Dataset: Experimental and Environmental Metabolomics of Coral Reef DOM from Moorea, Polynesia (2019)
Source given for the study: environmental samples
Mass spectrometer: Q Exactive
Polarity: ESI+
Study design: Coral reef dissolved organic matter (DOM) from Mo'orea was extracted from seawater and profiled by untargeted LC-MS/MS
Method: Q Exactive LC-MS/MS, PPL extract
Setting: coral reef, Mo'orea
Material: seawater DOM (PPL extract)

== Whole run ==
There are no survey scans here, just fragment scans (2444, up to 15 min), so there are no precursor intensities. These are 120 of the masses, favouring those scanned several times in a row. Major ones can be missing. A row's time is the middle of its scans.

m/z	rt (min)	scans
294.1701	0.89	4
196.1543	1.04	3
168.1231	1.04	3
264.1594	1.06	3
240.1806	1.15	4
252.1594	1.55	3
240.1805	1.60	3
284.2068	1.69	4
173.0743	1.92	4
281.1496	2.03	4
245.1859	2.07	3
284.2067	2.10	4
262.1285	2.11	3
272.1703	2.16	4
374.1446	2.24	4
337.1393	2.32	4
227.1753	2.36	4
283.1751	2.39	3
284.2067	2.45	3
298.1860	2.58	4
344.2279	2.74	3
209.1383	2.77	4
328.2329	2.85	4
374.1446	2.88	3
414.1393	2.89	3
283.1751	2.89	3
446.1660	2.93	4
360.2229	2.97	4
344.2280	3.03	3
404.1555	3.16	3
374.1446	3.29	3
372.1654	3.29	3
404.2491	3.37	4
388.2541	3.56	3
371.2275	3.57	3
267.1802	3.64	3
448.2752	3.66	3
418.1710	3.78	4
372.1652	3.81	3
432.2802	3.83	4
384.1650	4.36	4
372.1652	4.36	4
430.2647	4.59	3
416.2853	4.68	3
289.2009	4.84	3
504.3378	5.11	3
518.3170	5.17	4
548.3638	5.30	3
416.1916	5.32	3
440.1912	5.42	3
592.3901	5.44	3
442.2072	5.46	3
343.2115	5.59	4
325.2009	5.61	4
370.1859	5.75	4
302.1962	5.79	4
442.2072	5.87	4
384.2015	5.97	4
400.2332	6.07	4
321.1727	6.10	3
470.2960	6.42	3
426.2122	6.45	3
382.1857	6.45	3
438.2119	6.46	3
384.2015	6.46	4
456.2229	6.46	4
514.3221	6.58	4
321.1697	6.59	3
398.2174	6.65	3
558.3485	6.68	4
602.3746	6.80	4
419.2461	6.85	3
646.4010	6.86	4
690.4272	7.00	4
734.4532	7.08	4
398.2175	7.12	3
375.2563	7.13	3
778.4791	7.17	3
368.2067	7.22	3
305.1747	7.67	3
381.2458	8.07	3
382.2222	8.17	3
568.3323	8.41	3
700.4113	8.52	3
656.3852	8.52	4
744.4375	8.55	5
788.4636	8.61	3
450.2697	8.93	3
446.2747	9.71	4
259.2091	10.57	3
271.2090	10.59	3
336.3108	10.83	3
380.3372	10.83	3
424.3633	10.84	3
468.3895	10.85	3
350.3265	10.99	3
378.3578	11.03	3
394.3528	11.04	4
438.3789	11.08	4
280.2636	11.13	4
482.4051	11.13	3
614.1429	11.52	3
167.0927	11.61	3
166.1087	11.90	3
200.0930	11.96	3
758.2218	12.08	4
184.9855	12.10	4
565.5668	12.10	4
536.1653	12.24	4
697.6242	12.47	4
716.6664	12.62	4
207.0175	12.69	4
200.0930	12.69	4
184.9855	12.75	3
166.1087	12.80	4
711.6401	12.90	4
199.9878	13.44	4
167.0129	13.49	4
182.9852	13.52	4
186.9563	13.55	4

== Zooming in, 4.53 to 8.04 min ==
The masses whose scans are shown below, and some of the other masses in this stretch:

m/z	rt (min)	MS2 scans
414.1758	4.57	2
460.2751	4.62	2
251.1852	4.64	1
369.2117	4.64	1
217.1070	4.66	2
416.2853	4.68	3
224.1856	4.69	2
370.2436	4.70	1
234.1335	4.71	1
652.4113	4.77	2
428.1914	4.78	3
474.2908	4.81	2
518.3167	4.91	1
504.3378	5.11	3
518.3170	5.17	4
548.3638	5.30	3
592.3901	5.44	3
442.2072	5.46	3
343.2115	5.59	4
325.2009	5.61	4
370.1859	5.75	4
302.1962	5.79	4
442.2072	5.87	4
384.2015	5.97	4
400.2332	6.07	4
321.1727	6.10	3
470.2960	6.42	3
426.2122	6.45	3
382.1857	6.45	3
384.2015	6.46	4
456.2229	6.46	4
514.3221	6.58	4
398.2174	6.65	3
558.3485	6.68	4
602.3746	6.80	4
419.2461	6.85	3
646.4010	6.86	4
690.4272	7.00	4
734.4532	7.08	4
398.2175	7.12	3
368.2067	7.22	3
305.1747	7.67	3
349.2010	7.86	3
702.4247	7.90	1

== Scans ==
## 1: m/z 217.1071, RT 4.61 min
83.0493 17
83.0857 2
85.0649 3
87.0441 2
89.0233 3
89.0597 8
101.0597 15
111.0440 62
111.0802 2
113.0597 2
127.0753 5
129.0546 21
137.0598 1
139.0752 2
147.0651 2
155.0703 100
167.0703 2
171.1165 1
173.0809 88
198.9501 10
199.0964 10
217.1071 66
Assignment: Ion formula C10H17O5+; adduct and structure open. Confidence 0.99.
Fragment ions: 83.0493: C5H7O+; 89.0597: C4H9O2+; 101.0597: C5H9O2+; 111.0440: C6H7O2+; 127.0753: C7H11O2+ (C3H6O3 lost); 129.0546: C6H9O3+ (C4H8O2 lost); 155.0703: C8H11O3+ (C2H6O2 lost); 173.0809: C8H13O4+ (C2H4O lost); 199.0964: C10H15O4+ (H2O lost); 217.1071: C10H17O5+ (precursor)

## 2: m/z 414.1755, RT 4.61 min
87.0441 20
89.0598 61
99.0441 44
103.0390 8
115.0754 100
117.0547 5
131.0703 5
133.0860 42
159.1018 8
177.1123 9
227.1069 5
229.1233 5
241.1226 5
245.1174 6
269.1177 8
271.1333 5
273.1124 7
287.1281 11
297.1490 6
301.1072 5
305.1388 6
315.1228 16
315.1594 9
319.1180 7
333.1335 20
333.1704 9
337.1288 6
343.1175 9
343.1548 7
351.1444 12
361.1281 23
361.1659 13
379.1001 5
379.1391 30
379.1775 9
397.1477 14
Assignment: C19H28NO9+; most likely C19H24O9 as [M+NH4]+. No structure assigned. Confidence 1.00.
Fragment ions: 87.0441: C4H7O2+; 89.0598: C4H9O2+; 99.0441: C5H7O2+; 103.0390: C4H7O3+; 115.0754: C6H11O2+; 117.0547: C5H9O3+; 131.0703: C6H11O3+; 133.0860: C6H13O3+; 159.1018: C8H15O3+; 177.1123: C8H17O4+; 227.1069: C15H15O2+; 229.1233: C15H17O2+; 241.1226: C16H17O2+; 245.1174: C15H17O3+; 269.1177: C17H17O3+; 271.1333: C17H19O3+; 273.1124: C16H17O4+; 287.1281: C17H19O4+; 301.1072: C17H17O5+; 305.1388: C17H21O5+; 315.1228: C18H19O5+; 319.1180: C17H19O6+; 333.1335: C18H21O6+; 337.1288: C17H21O7+ (C2H7NO2 lost); 343.1175: C19H19O6+; 351.1444: C18H23O7+ (CH5NO2 lost); 361.1281: C19H21O7+ (2 H2O + NH3 lost); 379.1391: C19H23O8+ (H2O + NH3 lost)

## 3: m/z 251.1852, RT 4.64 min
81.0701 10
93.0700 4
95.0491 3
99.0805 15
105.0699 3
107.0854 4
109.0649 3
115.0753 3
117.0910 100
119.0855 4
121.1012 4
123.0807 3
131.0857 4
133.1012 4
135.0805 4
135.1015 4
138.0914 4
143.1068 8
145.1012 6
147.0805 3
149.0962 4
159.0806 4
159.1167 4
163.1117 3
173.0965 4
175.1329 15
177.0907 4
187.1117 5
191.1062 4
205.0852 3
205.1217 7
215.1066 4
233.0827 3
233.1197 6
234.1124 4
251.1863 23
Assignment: C12H27O5+; most likely C12H26O5 as [M+H]+. No structure assigned. Confidence 0.99.
Fragment ions: 81.0701: C6H9+; 99.0805: C6H11O+; 117.0910: C6H13O2+; 119.0855: C9H11+; 121.1012: C9H13+; 131.0857: C10H11+; 175.1329: C9H19O3+ (C3H8O2 lost); 251.1863: C12H27O5+ (precursor)

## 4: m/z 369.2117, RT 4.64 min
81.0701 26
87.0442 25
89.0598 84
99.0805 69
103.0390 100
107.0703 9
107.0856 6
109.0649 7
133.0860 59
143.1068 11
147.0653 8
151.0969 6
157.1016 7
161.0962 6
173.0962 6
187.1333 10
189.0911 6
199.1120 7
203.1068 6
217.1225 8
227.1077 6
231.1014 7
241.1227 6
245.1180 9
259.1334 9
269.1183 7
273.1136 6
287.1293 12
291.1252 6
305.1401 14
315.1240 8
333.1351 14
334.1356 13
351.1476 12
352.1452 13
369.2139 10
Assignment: C16H33O9+; most likely C16H32O9 as [M+H]+. No structure assigned. Confidence 0.94.
Fragment ions: 81.0701: C6H9+; 87.0442: C4H7O2+; 89.0598: C4H9O2+; 99.0805: C6H11O+; 103.0390: C4H7O3+; 107.0703: C4H11O3+; 107.0856: C8H11+; 109.0649: C7H9O+; 133.0860: C6H13O3+; 143.1068: C8H15O2+; 147.0653: C6H11O4+; 151.0969: C6H15O4+; 157.1016: C12H13+; 161.0962: C11H13O+; 173.0962: C12H13O+; 187.1333: C10H19O3+; 189.0911: C12H13O2+; 199.1120: C14H15O+; 369.2139: C16H33O9+ (precursor)

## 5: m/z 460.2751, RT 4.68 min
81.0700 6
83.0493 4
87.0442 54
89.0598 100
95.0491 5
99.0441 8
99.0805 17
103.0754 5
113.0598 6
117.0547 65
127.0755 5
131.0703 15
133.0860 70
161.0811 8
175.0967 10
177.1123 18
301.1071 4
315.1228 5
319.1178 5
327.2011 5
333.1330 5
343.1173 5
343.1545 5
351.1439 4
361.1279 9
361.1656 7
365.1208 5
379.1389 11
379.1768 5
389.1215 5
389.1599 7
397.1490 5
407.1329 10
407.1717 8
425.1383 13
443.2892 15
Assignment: C19H42NO11+; most likely C19H38O11 as [M+NH4]+. No structure assigned. Confidence 0.97.
Fragment ions: 81.0700: C6H9+; 83.0493: C5H7O+; 87.0442: C4H7O2+; 89.0598: C4H9O2+; 95.0491: C6H7O+; 99.0441: C5H7O2+; 99.0805: C6H11O+; 103.0754: C5H11O2+; 113.0598: C6H9O2+; 117.0547: C5H9O3+; 127.0755: C7H11O2+; 131.0703: C6H11O3+; 133.0860: C6H13O3+; 161.0811: C7H13O4+; 175.0967: C8H15O4+; 177.1123: C8H17O4+; 327.2011: C14H31O8+

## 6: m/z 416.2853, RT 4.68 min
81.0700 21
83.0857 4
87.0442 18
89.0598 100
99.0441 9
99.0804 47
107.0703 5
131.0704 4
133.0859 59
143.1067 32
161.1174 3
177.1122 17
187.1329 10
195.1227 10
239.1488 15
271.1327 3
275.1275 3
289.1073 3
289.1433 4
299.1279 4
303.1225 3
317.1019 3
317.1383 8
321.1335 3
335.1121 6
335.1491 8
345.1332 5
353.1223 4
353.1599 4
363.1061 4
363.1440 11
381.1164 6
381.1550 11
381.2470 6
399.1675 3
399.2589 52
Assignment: C18H42NO9+; most likely C18H38O9 as [M+NH4]+. No structure assigned. Confidence 0.98.
Fragment ions: 81.0700: C6H9+; 83.0857: C6H11+; 87.0442: C4H7O2+; 89.0598: C4H9O2+; 99.0441: C5H7O2+; 99.0804: C6H11O+; 107.0703: C4H11O3+; 133.0859: C6H13O3+; 143.1067: C8H15O2+; 177.1122: C8H17O4+; 187.1329: C10H19O3+; 195.1227: C8H19O5+; 239.1488: C10H23O6+; 399.2589: C18H39O9+ (NH3 lost)

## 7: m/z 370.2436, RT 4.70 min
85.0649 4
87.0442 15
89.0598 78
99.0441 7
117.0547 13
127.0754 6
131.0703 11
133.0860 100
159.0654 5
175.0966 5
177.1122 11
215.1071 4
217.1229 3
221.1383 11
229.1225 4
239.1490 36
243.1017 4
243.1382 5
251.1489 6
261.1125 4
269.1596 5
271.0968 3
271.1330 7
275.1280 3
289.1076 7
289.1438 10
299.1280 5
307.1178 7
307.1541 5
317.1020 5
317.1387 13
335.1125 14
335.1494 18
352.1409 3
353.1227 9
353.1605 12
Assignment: C16H36NO8+; most likely C16H32O8 as [M+NH4]+. No structure assigned. Confidence 0.91.
Fragment ions: 85.0649: C5H9O+; 87.0442: C4H7O2+; 89.0598: C4H9O2+; 99.0441: C5H7O2+; 117.0547: C5H9O3+; 127.0754: C7H11O2+; 131.0703: C6H11O3+; 133.0860: C6H13O3+; 159.0654: C7H11O4+; 175.0966: C8H15O4+; 177.1122: C8H17O4+; 221.1383: C10H21O5+; 239.1490: C10H23O6+; 251.1489: C11H23O6+; 269.1596: C11H25O7+

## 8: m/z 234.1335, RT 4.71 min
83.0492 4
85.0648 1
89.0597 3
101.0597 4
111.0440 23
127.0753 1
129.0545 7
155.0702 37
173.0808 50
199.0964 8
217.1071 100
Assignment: Ion formula C10H20NO5+; adduct and structure open. Confidence 1.00.
Fragment ions: 83.0492: C5H7O+; 111.0440: C6H7O2+; 129.0545: C6H9O3+; 155.0702: C8H11O3+; 173.0808: C8H13O4+ (C2H7NO lost); 199.0964: C10H15O4+ (H2O + NH3 lost); 217.1071: C10H17O5+ (NH3 lost)

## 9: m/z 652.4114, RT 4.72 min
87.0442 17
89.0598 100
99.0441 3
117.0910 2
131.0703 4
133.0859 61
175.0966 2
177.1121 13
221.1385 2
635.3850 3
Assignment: Formula C28H58O15, ion [M+NH4]+. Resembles HO-PEG14-OH (OCCOCCOCCOCCOCCOCCOCCOCCOCCOCCOCCOCCOCCOCCO) but not peak for peak; possibly an isomer.
Fragment ions: 87.0442: C4H7O2+; 89.0598: C4H9O2+; 117.0910: C6H13O2+; 131.0703: C6H11O3+; 133.0859: C6H13O3+; 175.0966: C8H15O4+; 177.1121: C8H17O4+; 221.1385: C10H21O5+; 635.3850: C28H59O15+ (NH3 lost)

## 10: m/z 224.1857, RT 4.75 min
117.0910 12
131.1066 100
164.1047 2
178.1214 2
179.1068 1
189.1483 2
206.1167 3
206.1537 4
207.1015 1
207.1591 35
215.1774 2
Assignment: C10H26NO4+; most likely C10H22O4 as [M+NH4]+. No structure assigned. Confidence 0.98.
Fragment ions: 117.0910: C6H13O2+; 131.1066: C7H15O2+; 207.1591: C10H23O4+ (NH3 lost)
Candidates for C10H22O4 [M+NH4]+, with the chance of each: COCC(C)OCC(C)OCC(C)O: 8%; 3-[3-(3-methoxypropoxy)propoxy]propan-1-ol, COCCCOCCCOCCCO: 7%; 1-[1-(2-methoxypropoxy)propan-2-yloxy]propan-2-ol, COC(C)COCC(C)OCC(C)O: 7%; 1-[2-(2-methoxypropoxy)propoxy]propan-2-ol, COC(C)COC(C)COCC(C)O: 3%; other: 75%

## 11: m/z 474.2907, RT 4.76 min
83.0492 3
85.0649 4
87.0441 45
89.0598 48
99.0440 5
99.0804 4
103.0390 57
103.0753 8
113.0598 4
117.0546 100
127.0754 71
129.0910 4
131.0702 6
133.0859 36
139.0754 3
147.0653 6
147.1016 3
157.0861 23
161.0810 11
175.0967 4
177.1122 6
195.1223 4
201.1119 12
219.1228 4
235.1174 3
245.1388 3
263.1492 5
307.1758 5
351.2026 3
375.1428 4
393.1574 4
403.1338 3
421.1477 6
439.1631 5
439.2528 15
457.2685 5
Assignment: C20H44NO11+; most likely C20H40O11 as [M+NH4]+. No structure assigned. Confidence 0.96.
Fragment ions: 87.0441: C4H7O2+; 89.0598: C4H9O2+; 99.0440: C5H7O2+; 103.0390: C4H7O3+; 103.0753: C5H11O2+; 113.0598: C6H9O2+; 117.0546: C5H9O3+; 127.0754: C7H11O2+; 131.0702: C6H11O3+; 133.0859: C6H13O3+; 147.0653: C6H11O4+; 157.0861: C8H13O3+; 161.0810: C7H13O4+; 175.0967: C8H15O4+; 177.1122: C8H17O4+; 195.1223: C8H19O5+; 201.1119: C10H17O4+; 439.2528: C20H39O10+ (H2O + NH3 lost)

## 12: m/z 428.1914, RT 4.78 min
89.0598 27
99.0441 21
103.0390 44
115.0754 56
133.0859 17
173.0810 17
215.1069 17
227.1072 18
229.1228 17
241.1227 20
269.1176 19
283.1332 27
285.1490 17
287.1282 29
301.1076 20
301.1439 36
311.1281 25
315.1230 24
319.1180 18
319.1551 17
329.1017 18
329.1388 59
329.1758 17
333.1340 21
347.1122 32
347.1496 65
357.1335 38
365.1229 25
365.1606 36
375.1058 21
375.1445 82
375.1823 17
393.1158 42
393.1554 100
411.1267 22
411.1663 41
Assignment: C20H30NO9+; most likely C20H26O9 as [M+NH4]+. No structure assigned. Confidence 0.97.
Fragment ions: 89.0598: C4H9O2+; 99.0441: C5H7O2+; 103.0390: C4H7O3+; 115.0754: C6H11O2+; 133.0859: C6H13O3+; 173.0810: C8H13O4+; 215.1069: C14H15O2+; 227.1072: C15H15O2+; 229.1228: C15H17O2+; 269.1176: C17H17O3+; 283.1332: C18H19O3+; 285.1490: C18H21O3+; 287.1282: C17H19O4+; 301.1076: C17H17O5+; 301.1439: C18H21O4+; 311.1281: C19H19O4+; 315.1230: C18H19O5+; 319.1180: C17H19O6+; 319.1551: C18H23O5+; 329.1017: C18H17O6+; 329.1388: C19H21O5+; 333.1340: C18H21O6+; 347.1122: C18H19O7+; 347.1496: C19H23O6+; 357.1335: C20H21O6+; 365.1229: C18H21O8+; 365.1606: C19H25O7+ (CH5NO2 lost); 375.1445: C20H23O7+ (2 H2O + NH3 lost); 393.1554: C20H25O8+ (H2O + NH3 lost); 411.1663: C20H27O9+ (NH3 lost)

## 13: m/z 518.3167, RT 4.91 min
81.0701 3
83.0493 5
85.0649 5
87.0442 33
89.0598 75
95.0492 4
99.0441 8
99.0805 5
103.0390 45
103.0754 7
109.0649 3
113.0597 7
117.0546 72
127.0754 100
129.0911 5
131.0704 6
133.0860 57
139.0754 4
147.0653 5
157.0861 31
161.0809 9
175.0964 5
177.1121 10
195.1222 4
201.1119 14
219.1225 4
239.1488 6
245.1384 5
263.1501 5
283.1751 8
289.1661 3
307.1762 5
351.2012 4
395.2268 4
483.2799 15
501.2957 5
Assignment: C22H48NO12+; most likely C22H44O12 as [M+NH4]+. No structure assigned. Confidence 0.88.
Fragment ions: 83.0493: C5H7O+; 85.0649: C5H9O+; 87.0442: C4H7O2+; 89.0598: C4H9O2+; 95.0492: C6H7O+; 99.0441: C5H7O2+; 99.0805: C6H11O+; 103.0390: C4H7O3+; 103.0754: C5H11O2+; 113.0597: C6H9O2+; 117.0546: C5H9O3+; 127.0754: C7H11O2+; 129.0911: C7H13O2+; 131.0704: C6H11O3+; 133.0860: C6H13O3+; 147.0653: C6H11O4+; 157.0861: C8H13O3+; 161.0809: C7H13O4+; 175.0964: C8H15O4+; 177.1121: C8H17O4+; 195.1222: C8H19O5+; 201.1119: C10H17O4+; 239.1488: C10H23O6+; 245.1384: C12H21O5+; 283.1751: C12H27O7+; 483.2799: C22H43O11+ (H2O + NH3 lost)

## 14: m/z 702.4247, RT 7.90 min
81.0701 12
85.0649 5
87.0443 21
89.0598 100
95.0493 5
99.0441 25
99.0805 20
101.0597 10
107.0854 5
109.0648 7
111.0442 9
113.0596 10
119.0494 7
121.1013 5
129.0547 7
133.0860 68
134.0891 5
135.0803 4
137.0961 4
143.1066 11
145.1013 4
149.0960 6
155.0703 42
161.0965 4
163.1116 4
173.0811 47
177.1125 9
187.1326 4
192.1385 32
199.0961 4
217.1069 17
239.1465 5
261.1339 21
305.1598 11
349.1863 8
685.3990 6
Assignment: Tentative composition C32H64NO15+. Confidence 0.51.
Fragment ions: 81.0701: C6H9+; 85.0649: C5H9O+; 87.0443: C4H7O2+; 89.0598: C4H9O2+; 95.0493: C6H7O+; 99.0441: C5H7O2+; 99.0805: C6H11O+; 101.0597: C5H9O2+; 107.0854: C8H11+; 109.0648: C7H9O+; 111.0442: C6H7O2+; 113.0596: C6H9O2+; 119.0494: C8H7O+; 121.1013: C9H13+; 129.0547: C6H9O3+; 133.0860: C6H13O3+; 135.0803: C9H11O+; 143.1066: C8H15O2+; 149.0960: C10H13O+; 155.0703: C8H11O3+; 161.0965: C11H13O+; 163.1116: C11H15O+; 173.0811: C8H13O4+; 177.1125: C8H17O4+; 192.1385: C12H18NO+; 199.0961: C10H15O4+; 217.1069: C10H17O5+; 261.1339: C12H21O6+; 305.1598: C14H25O7+; 349.1863: C16H29O8+; 685.3990: C32H61O15+ (NH3 lost)

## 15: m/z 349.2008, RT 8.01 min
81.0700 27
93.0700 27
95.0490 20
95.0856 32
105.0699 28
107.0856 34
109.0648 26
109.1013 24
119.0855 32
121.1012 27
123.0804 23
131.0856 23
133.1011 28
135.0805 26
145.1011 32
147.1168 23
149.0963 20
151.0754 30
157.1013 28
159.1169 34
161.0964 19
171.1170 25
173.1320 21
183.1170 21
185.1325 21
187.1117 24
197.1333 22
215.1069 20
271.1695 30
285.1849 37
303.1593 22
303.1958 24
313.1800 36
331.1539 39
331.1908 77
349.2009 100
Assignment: C20H29O5+; most likely C20H28O5 as [M+H]+. No structure assigned. Confidence 0.89.
Fragment ions: 81.0700: C6H9+; 93.0700: C7H9+; 95.0490: C6H7O+; 95.0856: C7H11+; 105.0699: C8H9+; 107.0856: C8H11+; 109.0648: C7H9O+; 109.1013: C8H13+; 119.0855: C9H11+; 121.1012: C9H13+; 123.0804: C8H11O+; 131.0856: C10H11+; 133.1011: C10H13+; 135.0805: C9H11O+; 145.1011: C11H13+; 147.1168: C11H15+; 149.0963: C10H13O+; 151.0754: C9H11O2+; 157.1013: C12H13+; 159.1169: C12H15+; 161.0964: C11H13O+; 171.1170: C13H15+; 173.1320: C13H17+; 183.1170: C14H15+; 185.1325: C14H17+; 187.1117: C13H15O+; 197.1333: C15H17+; 215.1069: C14H15O2+; 271.1695: C18H23O2+ (C2H6O3 lost); 285.1849: C19H25O2+ (CH2O2 + H2O lost); 303.1593: C18H23O4+ (C2H6O lost); 303.1958: C19H27O3+ (CH2O2 lost); 313.1800: C20H25O3+ (2 H2O lost); 331.1908: C20H27O4+ (H2O lost); 349.2009: C20H29O5+ (precursor)

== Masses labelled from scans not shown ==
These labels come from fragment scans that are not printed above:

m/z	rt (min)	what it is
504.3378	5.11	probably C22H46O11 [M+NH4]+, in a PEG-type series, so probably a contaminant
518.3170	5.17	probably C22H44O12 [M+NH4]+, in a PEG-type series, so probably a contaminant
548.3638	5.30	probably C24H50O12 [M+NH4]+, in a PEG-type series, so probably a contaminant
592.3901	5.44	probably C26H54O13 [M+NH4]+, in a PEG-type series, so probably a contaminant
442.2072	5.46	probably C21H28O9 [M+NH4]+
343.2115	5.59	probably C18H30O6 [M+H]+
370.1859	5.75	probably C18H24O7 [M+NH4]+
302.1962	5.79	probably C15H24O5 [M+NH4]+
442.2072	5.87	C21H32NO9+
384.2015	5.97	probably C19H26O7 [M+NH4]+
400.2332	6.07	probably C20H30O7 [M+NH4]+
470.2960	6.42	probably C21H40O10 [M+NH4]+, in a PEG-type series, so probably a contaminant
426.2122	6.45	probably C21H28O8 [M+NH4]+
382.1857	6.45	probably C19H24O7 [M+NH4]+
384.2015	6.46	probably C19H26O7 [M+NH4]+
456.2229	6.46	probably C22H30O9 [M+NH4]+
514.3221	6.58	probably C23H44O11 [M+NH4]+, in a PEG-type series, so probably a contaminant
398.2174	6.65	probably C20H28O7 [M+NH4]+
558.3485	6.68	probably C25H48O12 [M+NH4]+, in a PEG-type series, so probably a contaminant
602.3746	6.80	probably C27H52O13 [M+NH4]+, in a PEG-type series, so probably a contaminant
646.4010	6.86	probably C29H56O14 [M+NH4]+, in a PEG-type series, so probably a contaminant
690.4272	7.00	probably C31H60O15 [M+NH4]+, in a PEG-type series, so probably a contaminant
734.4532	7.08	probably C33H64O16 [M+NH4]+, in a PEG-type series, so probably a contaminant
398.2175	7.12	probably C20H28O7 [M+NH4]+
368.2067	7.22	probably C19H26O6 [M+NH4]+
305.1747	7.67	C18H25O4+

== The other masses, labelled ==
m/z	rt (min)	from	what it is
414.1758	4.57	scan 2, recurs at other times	probably C19H24O9 [M+NH4]+ (perhaps background, or a peak's tail)
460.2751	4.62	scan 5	probably C19H38O11 [M+NH4]+, in a PEG-type series, so probably a contaminant
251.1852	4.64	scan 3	probably C12H26O5 [M+H]+
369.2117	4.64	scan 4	probably C16H32O9 [M+H]+
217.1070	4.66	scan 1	C10H17O5+
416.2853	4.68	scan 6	probably C18H38O9 [M+NH4]+, in a PEG-type series, so probably a contaminant
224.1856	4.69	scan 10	probably C10H22O4 [M+NH4]+
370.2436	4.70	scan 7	probably C16H32O8 [M+NH4]+, in a PEG-type series, so probably a contaminant
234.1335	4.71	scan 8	C10H20NO5+
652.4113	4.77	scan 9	tentatively HO-PEG14-OH or an isomer, C28H58O15 [M+NH4]+, usually a lab contaminant
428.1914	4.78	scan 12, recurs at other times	probably C20H26O9 [M+NH4]+ (perhaps background, or a peak's tail)
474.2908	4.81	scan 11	probably C20H40O11 [M+NH4]+, in a PEG-type series, so probably a contaminant
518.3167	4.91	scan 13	probably C22H44O12 [M+NH4]+, in a PEG-type series, so probably a contaminant
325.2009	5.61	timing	probably [M+H-H2O]+ of the molecule that gives 343.2115 (C18H30O6)
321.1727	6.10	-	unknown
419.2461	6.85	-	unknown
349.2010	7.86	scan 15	probably C20H28O5 [M+H]+
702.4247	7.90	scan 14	tentatively C32H64NO15+

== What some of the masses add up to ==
- At 5.59 min, 2 masses probably come from one molecule, C18H30O6: 343.2115 [M+H]+ and 325.2009 [M+H-H2O]+.